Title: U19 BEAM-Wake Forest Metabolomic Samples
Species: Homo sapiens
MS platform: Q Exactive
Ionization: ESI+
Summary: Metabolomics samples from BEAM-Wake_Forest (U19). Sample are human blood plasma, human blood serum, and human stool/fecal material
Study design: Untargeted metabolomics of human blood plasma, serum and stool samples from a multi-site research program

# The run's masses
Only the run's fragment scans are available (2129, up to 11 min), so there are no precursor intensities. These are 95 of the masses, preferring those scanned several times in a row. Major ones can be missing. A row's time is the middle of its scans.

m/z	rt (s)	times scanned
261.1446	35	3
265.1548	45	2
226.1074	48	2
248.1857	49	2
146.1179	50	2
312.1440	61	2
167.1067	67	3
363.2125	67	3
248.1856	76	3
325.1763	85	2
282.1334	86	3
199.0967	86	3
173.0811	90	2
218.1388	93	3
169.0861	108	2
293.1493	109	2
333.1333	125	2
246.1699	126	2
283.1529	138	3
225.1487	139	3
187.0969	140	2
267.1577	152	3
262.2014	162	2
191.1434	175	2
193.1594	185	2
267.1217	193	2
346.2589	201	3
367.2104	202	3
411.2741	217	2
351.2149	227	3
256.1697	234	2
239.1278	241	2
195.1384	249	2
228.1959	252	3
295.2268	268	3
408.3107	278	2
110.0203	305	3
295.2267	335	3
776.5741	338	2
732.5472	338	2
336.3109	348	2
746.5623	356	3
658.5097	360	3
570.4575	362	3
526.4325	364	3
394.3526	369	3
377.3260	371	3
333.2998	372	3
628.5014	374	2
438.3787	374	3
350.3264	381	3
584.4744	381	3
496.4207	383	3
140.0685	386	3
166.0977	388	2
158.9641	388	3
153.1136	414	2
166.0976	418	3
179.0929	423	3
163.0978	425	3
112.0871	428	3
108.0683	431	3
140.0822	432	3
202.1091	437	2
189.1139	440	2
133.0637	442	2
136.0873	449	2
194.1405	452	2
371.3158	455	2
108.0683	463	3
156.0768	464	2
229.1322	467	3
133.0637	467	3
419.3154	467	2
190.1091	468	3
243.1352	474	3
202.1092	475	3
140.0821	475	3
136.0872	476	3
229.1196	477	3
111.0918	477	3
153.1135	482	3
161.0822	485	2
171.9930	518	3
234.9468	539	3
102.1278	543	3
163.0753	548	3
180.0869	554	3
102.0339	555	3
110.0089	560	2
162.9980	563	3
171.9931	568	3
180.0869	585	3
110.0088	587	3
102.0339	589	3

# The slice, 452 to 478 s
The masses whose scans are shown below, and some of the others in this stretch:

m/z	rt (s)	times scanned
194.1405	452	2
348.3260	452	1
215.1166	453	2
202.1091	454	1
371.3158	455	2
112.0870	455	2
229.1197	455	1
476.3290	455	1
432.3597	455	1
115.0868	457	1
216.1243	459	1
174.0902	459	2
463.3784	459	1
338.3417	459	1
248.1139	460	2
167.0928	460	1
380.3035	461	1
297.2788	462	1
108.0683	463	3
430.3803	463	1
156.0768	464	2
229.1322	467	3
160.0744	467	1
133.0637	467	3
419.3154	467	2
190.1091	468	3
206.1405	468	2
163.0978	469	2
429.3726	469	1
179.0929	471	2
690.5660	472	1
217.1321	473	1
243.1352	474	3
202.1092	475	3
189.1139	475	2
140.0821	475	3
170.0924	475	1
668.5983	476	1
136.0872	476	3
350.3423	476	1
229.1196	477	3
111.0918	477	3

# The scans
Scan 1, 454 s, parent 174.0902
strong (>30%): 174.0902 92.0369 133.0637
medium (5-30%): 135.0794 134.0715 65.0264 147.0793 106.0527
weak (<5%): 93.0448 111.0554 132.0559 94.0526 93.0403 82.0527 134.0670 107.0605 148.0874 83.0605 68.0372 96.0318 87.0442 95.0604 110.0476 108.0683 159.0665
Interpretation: Neutral losses: HCN to 147.0793. By mass alone: 134.0715 C7H8N3+, 132.0559 C7H6N3+. Formula: undetermined. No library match.

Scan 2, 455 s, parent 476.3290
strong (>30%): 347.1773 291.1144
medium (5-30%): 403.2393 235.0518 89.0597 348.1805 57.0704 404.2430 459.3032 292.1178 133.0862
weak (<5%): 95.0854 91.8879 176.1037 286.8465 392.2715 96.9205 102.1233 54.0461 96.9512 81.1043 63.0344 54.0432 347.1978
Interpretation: [M+NH4]+ of C28H43O3P; best candidate, uncertain: bis(2,4-ditert-butylphenyl) hydrogen phosphite, CC(C)(C)c1ccc(OP(O)Oc2ccc(C(C)(C)C)cc2C(C)(C)C)c(C(C)(C)C)c1.
Possible structures for C28H43O3P [M+NH4]+ (probability): bis(2,4-ditert-butylphenyl) hydrogen phosphite, CC(C)(C)c1ccc(OP(O)Oc2ccc(C(C)(C)C)cc2C(C)(C)C)c(C(C)(C)C)c1: 56%; other: 44%
Peak formulas, by exact mass: 459.3032 C28H44O3P+ (NH3 lost); 403.2393 C24H36O3P+ (C4H11N lost); 347.1773 C20H28O3P+; 291.1144 C16H20O3P+; 235.0518 C12H12O3P+; 95.0854 C7H11+; 57.0704 C4H9+

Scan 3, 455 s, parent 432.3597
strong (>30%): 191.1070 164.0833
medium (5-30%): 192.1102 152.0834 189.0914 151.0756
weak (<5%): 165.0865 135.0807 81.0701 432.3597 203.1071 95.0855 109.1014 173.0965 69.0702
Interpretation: By mass alone: 151.0756 C9H11O2+. Tentative formulas, best first: C26H46N3O2+ 0.44. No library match.

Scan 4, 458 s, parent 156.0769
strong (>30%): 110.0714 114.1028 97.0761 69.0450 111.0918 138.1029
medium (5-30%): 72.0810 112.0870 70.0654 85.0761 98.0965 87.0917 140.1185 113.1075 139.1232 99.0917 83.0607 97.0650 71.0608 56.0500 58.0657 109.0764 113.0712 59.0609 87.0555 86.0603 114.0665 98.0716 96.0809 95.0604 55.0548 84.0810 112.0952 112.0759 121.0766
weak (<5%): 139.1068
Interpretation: [M+H]+ of C6H9N3O2; best candidate, uncertain: histidine, NC(Cc1c[nH]cn1)C(=O)O.
Possible structures for C6H9N3O2 [M+H]+ (probability): histidine, NC(Cc1c[nH]cn1)C(=O)O: 62%; other: 38%
Peak formulas, by exact mass: 114.0665 C4H8N3O+ (C2H2O lost); 113.0712 C5H9N2O+ (HNCO lost); 112.0870 C5H10N3+ (CO2 lost); 110.0714 C5H8N3+ (CH2O2 lost); 98.0716 C4H8N3+ (C2H2O2 lost); 97.0761 C5H9N2+ (CHNO2 lost); 95.0604 C5H7N2+ (CH3NO2 lost); 87.0555 C3H7N2O+ (C3H3NO lost); 86.0603 C4H8NO+ (C2H2N2O lost); 85.0761 C4H9N2+ (C2HNO2 lost); 84.0810 C5H10N+ (CN2O2 lost); 83.0607 C4H7N2+ (C2H3NO2 lost); 72.0810 C4H10N+ (C2N2O2 lost); 71.0608 C3H7N2+ (C3H3NO2 lost); 70.0654 C4H8N+ (C2H2N2O2 lost); 69.0450 C3H5N2+ (C3H5NO2 lost); 59.0609 C2H7N2+ (C4H3NO2 lost); 58.0657 C3H8N+ (C3H2N2O2 lost); 56.0500 C3H6N+; 55.0548 C4H7+

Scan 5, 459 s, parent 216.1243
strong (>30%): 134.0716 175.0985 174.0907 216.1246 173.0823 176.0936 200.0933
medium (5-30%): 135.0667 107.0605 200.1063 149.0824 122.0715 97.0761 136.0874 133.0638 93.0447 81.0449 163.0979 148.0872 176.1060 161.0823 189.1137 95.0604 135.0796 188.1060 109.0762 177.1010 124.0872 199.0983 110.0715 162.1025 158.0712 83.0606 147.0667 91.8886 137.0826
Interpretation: Composition C11H14N5+; not identified further. This scan alone may not settle the call.
Peak formulas, by exact mass: 216.1246 precursor; 200.1063 C11H12N4+•; 200.0933 C10H10N5+ (CH4 lost); 199.0983 C11H11N4+ (NH3 lost); 189.1137 C10H13N4+ (HCN lost); 188.1060 C10H12N4+•; 176.1060 C9H12N4+•; 176.0936 C8H10N5+ (C3H4 lost); 175.0985 C9H11N4+ (C2H3N lost); 174.0907 C9H10N4+•; 173.0823 C9H9N4+ (C2H5N lost); 163.0979 C8H11N4+ (C3H3N lost); 162.1025 C9H12N3+ (C2H2N2 lost); 161.0823 C8H9N4+ (C3H5N lost); 158.0712 C9H8N3+ (C2H6N2 lost); 149.0824 C7H9N4+ (C4H5N lost); 148.0872 C8H10N3+ (C3H4N2 lost); 147.0667 C7H7N4+ (C4H7N lost); 137.0826 C6H9N4+ (C5H5N lost); 136.0874 C7H10N3+ (C4H4N2 lost); 135.0796 C7H9N3+•; 135.0667 C6H7N4+ (C5H7N lost); 134.0716 C7H8N3+ (C4H6N2 lost); 133.0638 C7H7N3+•; 124.0872 C6H10N3+ (C5H4N2 lost); 122.0715 C6H8N3+ (C5H6N2 lost); 110.0715 C5H8N3+; 109.0762 C6H9N2+; 107.0605 C6H7N2+; 97.0761 C5H9N2+; 95.0604 C5H7N2+; 93.0447 C5H5N2+; 83.0606 C4H7N2+; 81.0449 C4H5N2+

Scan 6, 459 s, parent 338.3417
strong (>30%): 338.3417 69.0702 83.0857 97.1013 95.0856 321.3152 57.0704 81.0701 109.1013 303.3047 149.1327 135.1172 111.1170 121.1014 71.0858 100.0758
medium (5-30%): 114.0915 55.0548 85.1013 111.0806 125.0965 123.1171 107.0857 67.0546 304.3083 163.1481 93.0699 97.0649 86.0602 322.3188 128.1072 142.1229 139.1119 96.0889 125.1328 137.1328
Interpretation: Likely formula C22H43NO ([M+H]+, ion C22H44NO+).
Peak formulas, by exact mass: 338.3417 precursor; 321.3152 C22H41O+ (NH3 lost); 303.3047 C22H39+ (H2O + NH3 lost); 163.1481 C12H19+; 149.1327 C11H17+; 142.1229 C8H16NO+; 139.1119 C9H15O+; 137.1328 C10H17+; 135.1172 C10H15+; 128.1072 C7H14NO+; 125.1328 C9H17+; 125.0965 C8H13O+; 123.1171 C9H15+; 121.1014 C9H13+; 114.0915 C6H12NO+; 111.1170 C8H15+; 111.0806 C7H11O+; 109.1013 C8H13+; 107.0857 C8H11+; 100.0758 C5H10NO+; 97.1013 C7H13+; 97.0649 C6H9O+; 95.0856 C7H11+; 93.0699 C7H9+; 86.0602 C4H8NO+; 85.1013 C6H13+; 83.0857 C6H11+; 81.0701 C6H9+; 71.0858 C5H11+; 69.0702 C5H9+; 67.0546 C5H7+; 57.0704 C4H9+; 55.0548 C4H7+

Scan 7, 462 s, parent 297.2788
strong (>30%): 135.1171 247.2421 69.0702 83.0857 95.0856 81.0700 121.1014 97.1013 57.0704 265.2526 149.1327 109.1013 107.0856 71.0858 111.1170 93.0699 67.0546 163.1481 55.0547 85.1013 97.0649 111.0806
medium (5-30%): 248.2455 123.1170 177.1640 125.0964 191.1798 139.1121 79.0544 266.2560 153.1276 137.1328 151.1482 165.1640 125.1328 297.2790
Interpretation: Tentatively the lipid FA 18:1 methyl ester (C19H36O2, [M+H]+).
Peak formulas, by exact mass: 297.2790 precursor; 265.2526 C18H33O+ (CH4O lost); 247.2421 C18H31+; 165.1640 C12H21+; 163.1481 C12H19+; 153.1276 C10H17O+; 151.1482 C11H19+; 149.1327 C11H17+; 139.1121 C9H15O+; 137.1328 C10H17+; 135.1171 C10H15+; 125.1328 C9H17+; 125.0964 C8H13O+; 123.1170 C9H15+; 121.1014 C9H13+; 111.1170 C8H15+; 111.0806 C7H11O+; 109.1013 C8H13+; 107.0856 C8H11+; 97.1013 C7H13+; 97.0649 C6H9O+; 95.0856 C7H11+; 93.0699 C7H9+; 85.1013 C6H13+; 83.0857 C6H11+; 81.0700 C6H9+; 79.0544 C6H7+; 71.0858 C5H11+; 69.0702 C5H9+; 67.0546 C5H7+; 57.0704 C4H9+; 55.0547 C4H7+

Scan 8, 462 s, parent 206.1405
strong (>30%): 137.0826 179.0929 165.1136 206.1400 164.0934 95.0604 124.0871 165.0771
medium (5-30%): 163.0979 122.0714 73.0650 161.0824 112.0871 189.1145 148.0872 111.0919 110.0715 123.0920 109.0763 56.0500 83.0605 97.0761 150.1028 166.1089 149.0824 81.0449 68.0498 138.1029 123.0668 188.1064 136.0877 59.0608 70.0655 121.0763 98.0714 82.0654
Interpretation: Best ion formula, uncertain: C10H16N5+.
Peak formulas, by exact mass: 206.1400 precursor; 189.1145 C10H13N4+ (NH3 lost); 188.1064 C10H12N4+•; 166.1089 C7H12N5+ (C3H4 lost); 165.1136 C8H13N4+ (C2H3N lost); 164.0934 C7H10N5+ (C3H6 lost); 163.0979 C8H11N4+ (C2H5N lost); 161.0824 C8H9N4+ (C2H7N lost); 150.1028 C8H12N3+ (C2H4N2 lost); 149.0824 C7H9N4+ (C3H7N lost); 148.0872 C8H10N3+ (C2H6N2 lost); 138.1029 C7H12N3+ (C3H4N2 lost); 137.0826 C6H9N4+ (C4H7N lost); 136.0877 C7H10N3+ (C3H6N2 lost); 124.0871 C6H10N3+ (C4H6N2 lost); 123.0920 C7H11N2+ (C3H5N3 lost); 123.0668 C5H7N4+ (C5H9N lost); 122.0714 C6H8N3+ (C4H8N2 lost); 121.0763 C7H9N2+ (C3H7N3 lost); 112.0871 C5H10N3+ (C5H6N2 lost); 111.0919 C6H11N2+ (C4H5N3 lost); 110.0715 C5H8N3+ (C5H8N2 lost); 109.0763 C6H9N2+ (C4H7N3 lost); 98.0714 C4H8N3+; 97.0761 C5H9N2+; 95.0604 C5H7N2+; 83.0605 C4H7N2+; 82.0654 C5H8N+; 81.0449 C4H5N2+; 70.0655 C4H8N+; 68.0498 C4H6N+; 59.0608 C2H7N2+; 56.0500 C3H6N+

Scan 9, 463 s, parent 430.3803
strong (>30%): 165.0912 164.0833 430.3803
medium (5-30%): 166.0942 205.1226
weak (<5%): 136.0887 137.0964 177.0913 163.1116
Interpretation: By mass alone: 165.0912 C10H13O2+. Formula: undetermined. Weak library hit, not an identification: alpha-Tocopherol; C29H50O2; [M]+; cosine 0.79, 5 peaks.

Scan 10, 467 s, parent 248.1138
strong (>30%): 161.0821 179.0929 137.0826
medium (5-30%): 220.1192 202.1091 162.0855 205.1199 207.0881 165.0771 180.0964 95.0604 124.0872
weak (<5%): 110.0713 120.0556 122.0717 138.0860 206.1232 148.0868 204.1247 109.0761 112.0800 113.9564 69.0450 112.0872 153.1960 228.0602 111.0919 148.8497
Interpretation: Best ion formula, uncertain: C11H14N5O2+.
Peak formulas, by exact mass: 220.1192 C10H14N5O+ (CO lost); 207.0881 C9H11N4O2+ (C2H3N lost); 202.1091 C10H12N5+ (CH2O2 lost); 179.0929 C8H11N4O+ (C3H3NO lost); 165.0771 C7H9N4O+ (C4H5NO lost); 161.0821 C8H9N4+ (C3H5NO2 lost); 137.0826 C6H9N4+; 124.0872 C6H10N3+; 110.0713 C5H8N3+; 95.0604 C5H7N2+

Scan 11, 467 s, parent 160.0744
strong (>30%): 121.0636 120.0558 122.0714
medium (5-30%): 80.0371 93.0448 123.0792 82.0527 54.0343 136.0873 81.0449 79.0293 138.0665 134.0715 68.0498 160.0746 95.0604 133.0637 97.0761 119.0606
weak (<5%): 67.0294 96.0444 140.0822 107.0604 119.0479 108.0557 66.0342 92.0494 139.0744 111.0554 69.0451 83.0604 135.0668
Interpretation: By mass alone: 120.0558 C6H6N3+, 119.0606 C7H7N2+, 97.0761 C5H9N2+, 93.0448 C5H5N2+, 68.0498 C4H6N+, 54.0343 C3H4N+. Formula: undetermined. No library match.

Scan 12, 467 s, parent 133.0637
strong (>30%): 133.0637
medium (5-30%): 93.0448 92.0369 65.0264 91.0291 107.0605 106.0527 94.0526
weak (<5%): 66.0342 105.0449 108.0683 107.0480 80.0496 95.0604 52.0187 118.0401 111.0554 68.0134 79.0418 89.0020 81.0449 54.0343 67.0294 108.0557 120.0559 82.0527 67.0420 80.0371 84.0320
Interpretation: Neutral losses: HCN to 106.0527. By mass alone: 118.0401 C6H4N3+, 105.0449 C6H5N2+, 93.0448 C5H5N2+, 91.0291 C5H3N2+, 67.0294 C3H3N2+, 66.0342 C4H4N+. Formula: undetermined. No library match.

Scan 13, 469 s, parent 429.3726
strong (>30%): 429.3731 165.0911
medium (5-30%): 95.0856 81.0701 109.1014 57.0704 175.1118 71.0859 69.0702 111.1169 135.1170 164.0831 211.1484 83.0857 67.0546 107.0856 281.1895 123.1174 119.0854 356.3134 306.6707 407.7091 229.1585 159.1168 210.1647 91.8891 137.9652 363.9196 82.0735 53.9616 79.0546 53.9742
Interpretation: Likely formula C29H48O2 ([M+H]+, ion C29H49O2+).
Possible structures for C29H48O2 [M+H]+ (probability): Stigmastane-3,6-dione, CCC(CCC(C)C1CCC2C3CC(=O)C4CC(=O)CCC4(C)C3CCC12C)C(C)C: 21%; CCC(CCC(C)C1CCC2C3C(=O)C=C4CC(O)CCC4(C)C3CCC12C)C(C)C: 10%; CCC(C)CCC(C)C1CCC2C3CCC4C=C(OC(C)=O)CCC4(C)C3CCC12C: 9%; CCC(CCC(C)C1CCC2C3C(C=O)=C4CC(O)CCC4(C)C3CCC12C)C(C)C: 4%; other: 56%
Peak formulas, by exact mass: 429.3731 precursor; 229.1585 C16H21O+; 211.1484 C16H19+; 175.1118 C12H15O+; 165.0911 C10H13O2+; 164.0831 C10H12O2+•; 159.1168 C12H15+; 135.1170 C10H15+; 123.1174 C9H15+; 119.0854 C9H11+; 111.1169 C8H15+; 109.1014 C8H13+; 107.0856 C8H11+; 95.0856 C7H11+; 83.0857 C6H11+; 81.0701 C6H9+; 79.0546 C6H7+; 71.0859 C5H11+; 69.0702 C5H9+; 67.0546 C5H7+; 57.0704 C4H9+

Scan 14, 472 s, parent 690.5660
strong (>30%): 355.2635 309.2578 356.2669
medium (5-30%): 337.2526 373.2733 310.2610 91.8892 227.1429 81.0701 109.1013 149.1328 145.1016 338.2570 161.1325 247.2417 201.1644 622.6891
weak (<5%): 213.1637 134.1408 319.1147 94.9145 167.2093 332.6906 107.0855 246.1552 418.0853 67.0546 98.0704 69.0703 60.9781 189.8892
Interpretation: Likely formula C42H72O6 ([M+NH4]+, ion C42H76NO6+).
Possible structures for C42H72O6 [M+NH4]+ (probability): CCCCCCCCC=CCCCCCCCC(=O)OC1CCC2(C)C(C1)CC(O)C1C2CC(O)C2(C)C(C(C)CCC(=O)O)CCC12: 12%; CCCCCCC(O)CCCCCCCCCCC(=O)OC1CCC2(C)C(CCC3C2CC(=O)C2(C)C(C(C)CCC(=O)O)CCC32)C1 (in silico): 5%; other: 83%
Peak formulas, by exact mass: 373.2733 C24H37O3+; 355.2635 C24H35O2+; 337.2526 C24H33O+; 309.2578 C23H33+; 247.2417 C18H31+; 227.1429 C16H19O+; 213.1637 C16H21+; 201.1644 C15H21+; 161.1325 C12H17+; 149.1328 C11H17+; 145.1016 C11H13+; 109.1013 C8H13+; 107.0855 C8H11+; 81.0701 C6H9+; 69.0703 C5H9+; 67.0546 C5H7+

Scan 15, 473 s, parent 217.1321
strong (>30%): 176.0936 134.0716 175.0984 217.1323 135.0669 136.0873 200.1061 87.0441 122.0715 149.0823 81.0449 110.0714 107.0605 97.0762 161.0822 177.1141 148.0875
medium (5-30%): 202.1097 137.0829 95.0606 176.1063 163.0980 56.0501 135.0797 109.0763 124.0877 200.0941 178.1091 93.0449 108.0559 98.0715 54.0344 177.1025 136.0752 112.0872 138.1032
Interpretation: Neutral losses: NH3 to 200.1061. By mass alone: 163.0980 C8H11N4+, 161.0822 C8H9N4+, 149.0823 C7H9N4+, 148.0875 C8H10N3+, 138.1032 C7H12N3+, 109.0763 C6H9N2+, 107.0605 C6H7N2+, 97.0762 C5H9N2+, 95.0606 C5H7N2+, 93.0449 C5H5N2+, 81.0449 C4H5N2+. Formula: undetermined. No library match.

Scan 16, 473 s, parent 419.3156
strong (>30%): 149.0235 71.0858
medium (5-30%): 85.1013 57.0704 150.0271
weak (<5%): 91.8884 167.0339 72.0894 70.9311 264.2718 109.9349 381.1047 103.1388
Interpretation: Tentative formulas, best first: C26H43O4+ 0.89. Top candidate: [M+H]+ of C26H42O4. Under C26H43O4+: assigned ions: 149.0235 C8H5O3+, 85.1013 C6H13+, 71.0858 C5H11+, 57.0704 C4H9+. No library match.

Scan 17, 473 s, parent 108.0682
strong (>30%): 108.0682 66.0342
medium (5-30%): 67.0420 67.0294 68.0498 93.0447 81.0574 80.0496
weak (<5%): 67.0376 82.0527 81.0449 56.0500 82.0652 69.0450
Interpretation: Neutral losses: HCN to 81.0574. By mass alone: 93.0447 C5H5N2+, 80.0496 C5H6N+, 68.0498 C4H6N+, 67.0294 C3H3N2+, 66.0342 C4H4N+. Formula: undetermined. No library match.

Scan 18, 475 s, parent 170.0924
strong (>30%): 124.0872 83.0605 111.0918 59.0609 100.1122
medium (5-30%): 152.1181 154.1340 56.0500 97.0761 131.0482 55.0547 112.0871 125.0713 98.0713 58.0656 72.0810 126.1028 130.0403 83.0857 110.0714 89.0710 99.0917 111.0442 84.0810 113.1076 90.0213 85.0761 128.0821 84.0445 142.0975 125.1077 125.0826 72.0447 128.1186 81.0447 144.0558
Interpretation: Likely formula C7H11N3O2 ([M+H]+, ion C7H12N3O2+).
Possible structures (probability): 1-Methyl-L-histidine, Cn1cnc(CC(N)C(=O)O)c1 as [M+H]+: 6%; 3-methylhistidine, C[n+]1c[nH]cc1CC(N)C(=O)O as [M+H]+: 6%; 2-(1H-imidazol-5-ylmethylamino)propanoic acid, CC(NCc1cnc[nH]1)C(=O)O as [M+H]+: 4%; other: 84%
Peak formulas, by exact mass: 142.0975 C6H12N3O+ (CO lost); 128.0821 C5H10N3O+ (C2H2O lost); 126.1028 C6H12N3+ (CO2 lost); 125.0713 C6H9N2O+ (CH3NO lost); 124.0872 C6H10N3+ (CH2O2 lost); 112.0871 C5H10N3+ (C2H2O2 lost); 111.0918 C6H11N2+ (CHNO2 lost); 111.0442 C6H7O2+ (CH5N3 lost); 110.0714 C5H8N3+ (C2H4O2 lost); 99.0917 C5H11N2+ (C2HNO2 lost); 98.0713 C4H8N3+ (C3H4O2 lost); 97.0761 C5H9N2+ (C2H3NO2 lost); 89.0710 C3H9N2O+ (C4H3NO lost); 85.0761 C4H9N2+ (C3H3NO2 lost); 84.0810 C5H10N+ (C2H2N2O2 lost); 84.0445 C4H6NO+ (C3H6N2O lost); 83.0857 C6H11+ (CHN3O2 lost); 83.0605 C4H7N2+ (C3H5NO2 lost); 81.0447 C4H5N2+ (C3H7NO2 lost); 72.0810 C4H10N+ (C3H2N2O2 lost); 72.0447 C3H6NO+ (C4H6N2O lost); 59.0609 C2H7N2+; 58.0656 C3H8N+; 56.0500 C3H6N+; 55.0547 C4H7+

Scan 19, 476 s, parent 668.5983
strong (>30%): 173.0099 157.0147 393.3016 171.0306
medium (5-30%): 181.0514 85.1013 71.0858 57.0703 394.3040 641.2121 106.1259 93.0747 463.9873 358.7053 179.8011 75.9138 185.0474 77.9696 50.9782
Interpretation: By mass alone: 85.1013 C6H13+, 71.0858 C5H11+, 57.0703 C4H9+. Formula: undetermined. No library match.

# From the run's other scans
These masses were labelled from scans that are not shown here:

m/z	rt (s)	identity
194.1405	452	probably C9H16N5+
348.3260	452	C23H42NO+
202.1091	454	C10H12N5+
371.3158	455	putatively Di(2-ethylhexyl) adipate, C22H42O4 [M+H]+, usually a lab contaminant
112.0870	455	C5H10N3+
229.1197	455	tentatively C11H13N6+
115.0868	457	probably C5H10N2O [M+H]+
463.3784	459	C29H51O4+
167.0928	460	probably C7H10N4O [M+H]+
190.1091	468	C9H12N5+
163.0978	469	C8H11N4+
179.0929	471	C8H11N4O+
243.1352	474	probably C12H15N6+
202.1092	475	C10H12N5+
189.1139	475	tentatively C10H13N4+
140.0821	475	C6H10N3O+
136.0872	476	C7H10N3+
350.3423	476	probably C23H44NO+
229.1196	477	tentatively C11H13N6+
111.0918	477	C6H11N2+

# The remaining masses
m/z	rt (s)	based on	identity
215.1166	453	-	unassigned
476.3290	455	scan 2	tentatively bis(2,4-ditert-butylphenyl) hydrogen phosphite, C28H43O3P [M+NH4]+, usually a lab contaminant
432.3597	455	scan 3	unassigned
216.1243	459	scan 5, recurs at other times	probably C11H14N5+ (perhaps background, or a peak's tail)
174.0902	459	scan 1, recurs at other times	unassigned (perhaps background, or a peak's tail)
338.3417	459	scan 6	probably C22H43NO [M+H]+
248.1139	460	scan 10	tentatively C11H14N5O2+
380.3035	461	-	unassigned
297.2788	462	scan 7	tentatively FA 18:1 methyl ester, C19H36O2 [M+H]+
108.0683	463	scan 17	unassigned
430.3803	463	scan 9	unassigned
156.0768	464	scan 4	tentatively histidine, C6H9N3O2 [M+H]+
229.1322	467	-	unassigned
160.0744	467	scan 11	unassigned
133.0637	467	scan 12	unassigned
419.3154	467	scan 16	unassigned
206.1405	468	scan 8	tentatively C10H16N5+
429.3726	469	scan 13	probably C29H48O2 [M+H]+
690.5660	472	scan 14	probably C42H72O6 [M+NH4]+
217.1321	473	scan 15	unassigned
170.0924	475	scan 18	probably C7H11N3O2 [M+H]+
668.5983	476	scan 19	unassigned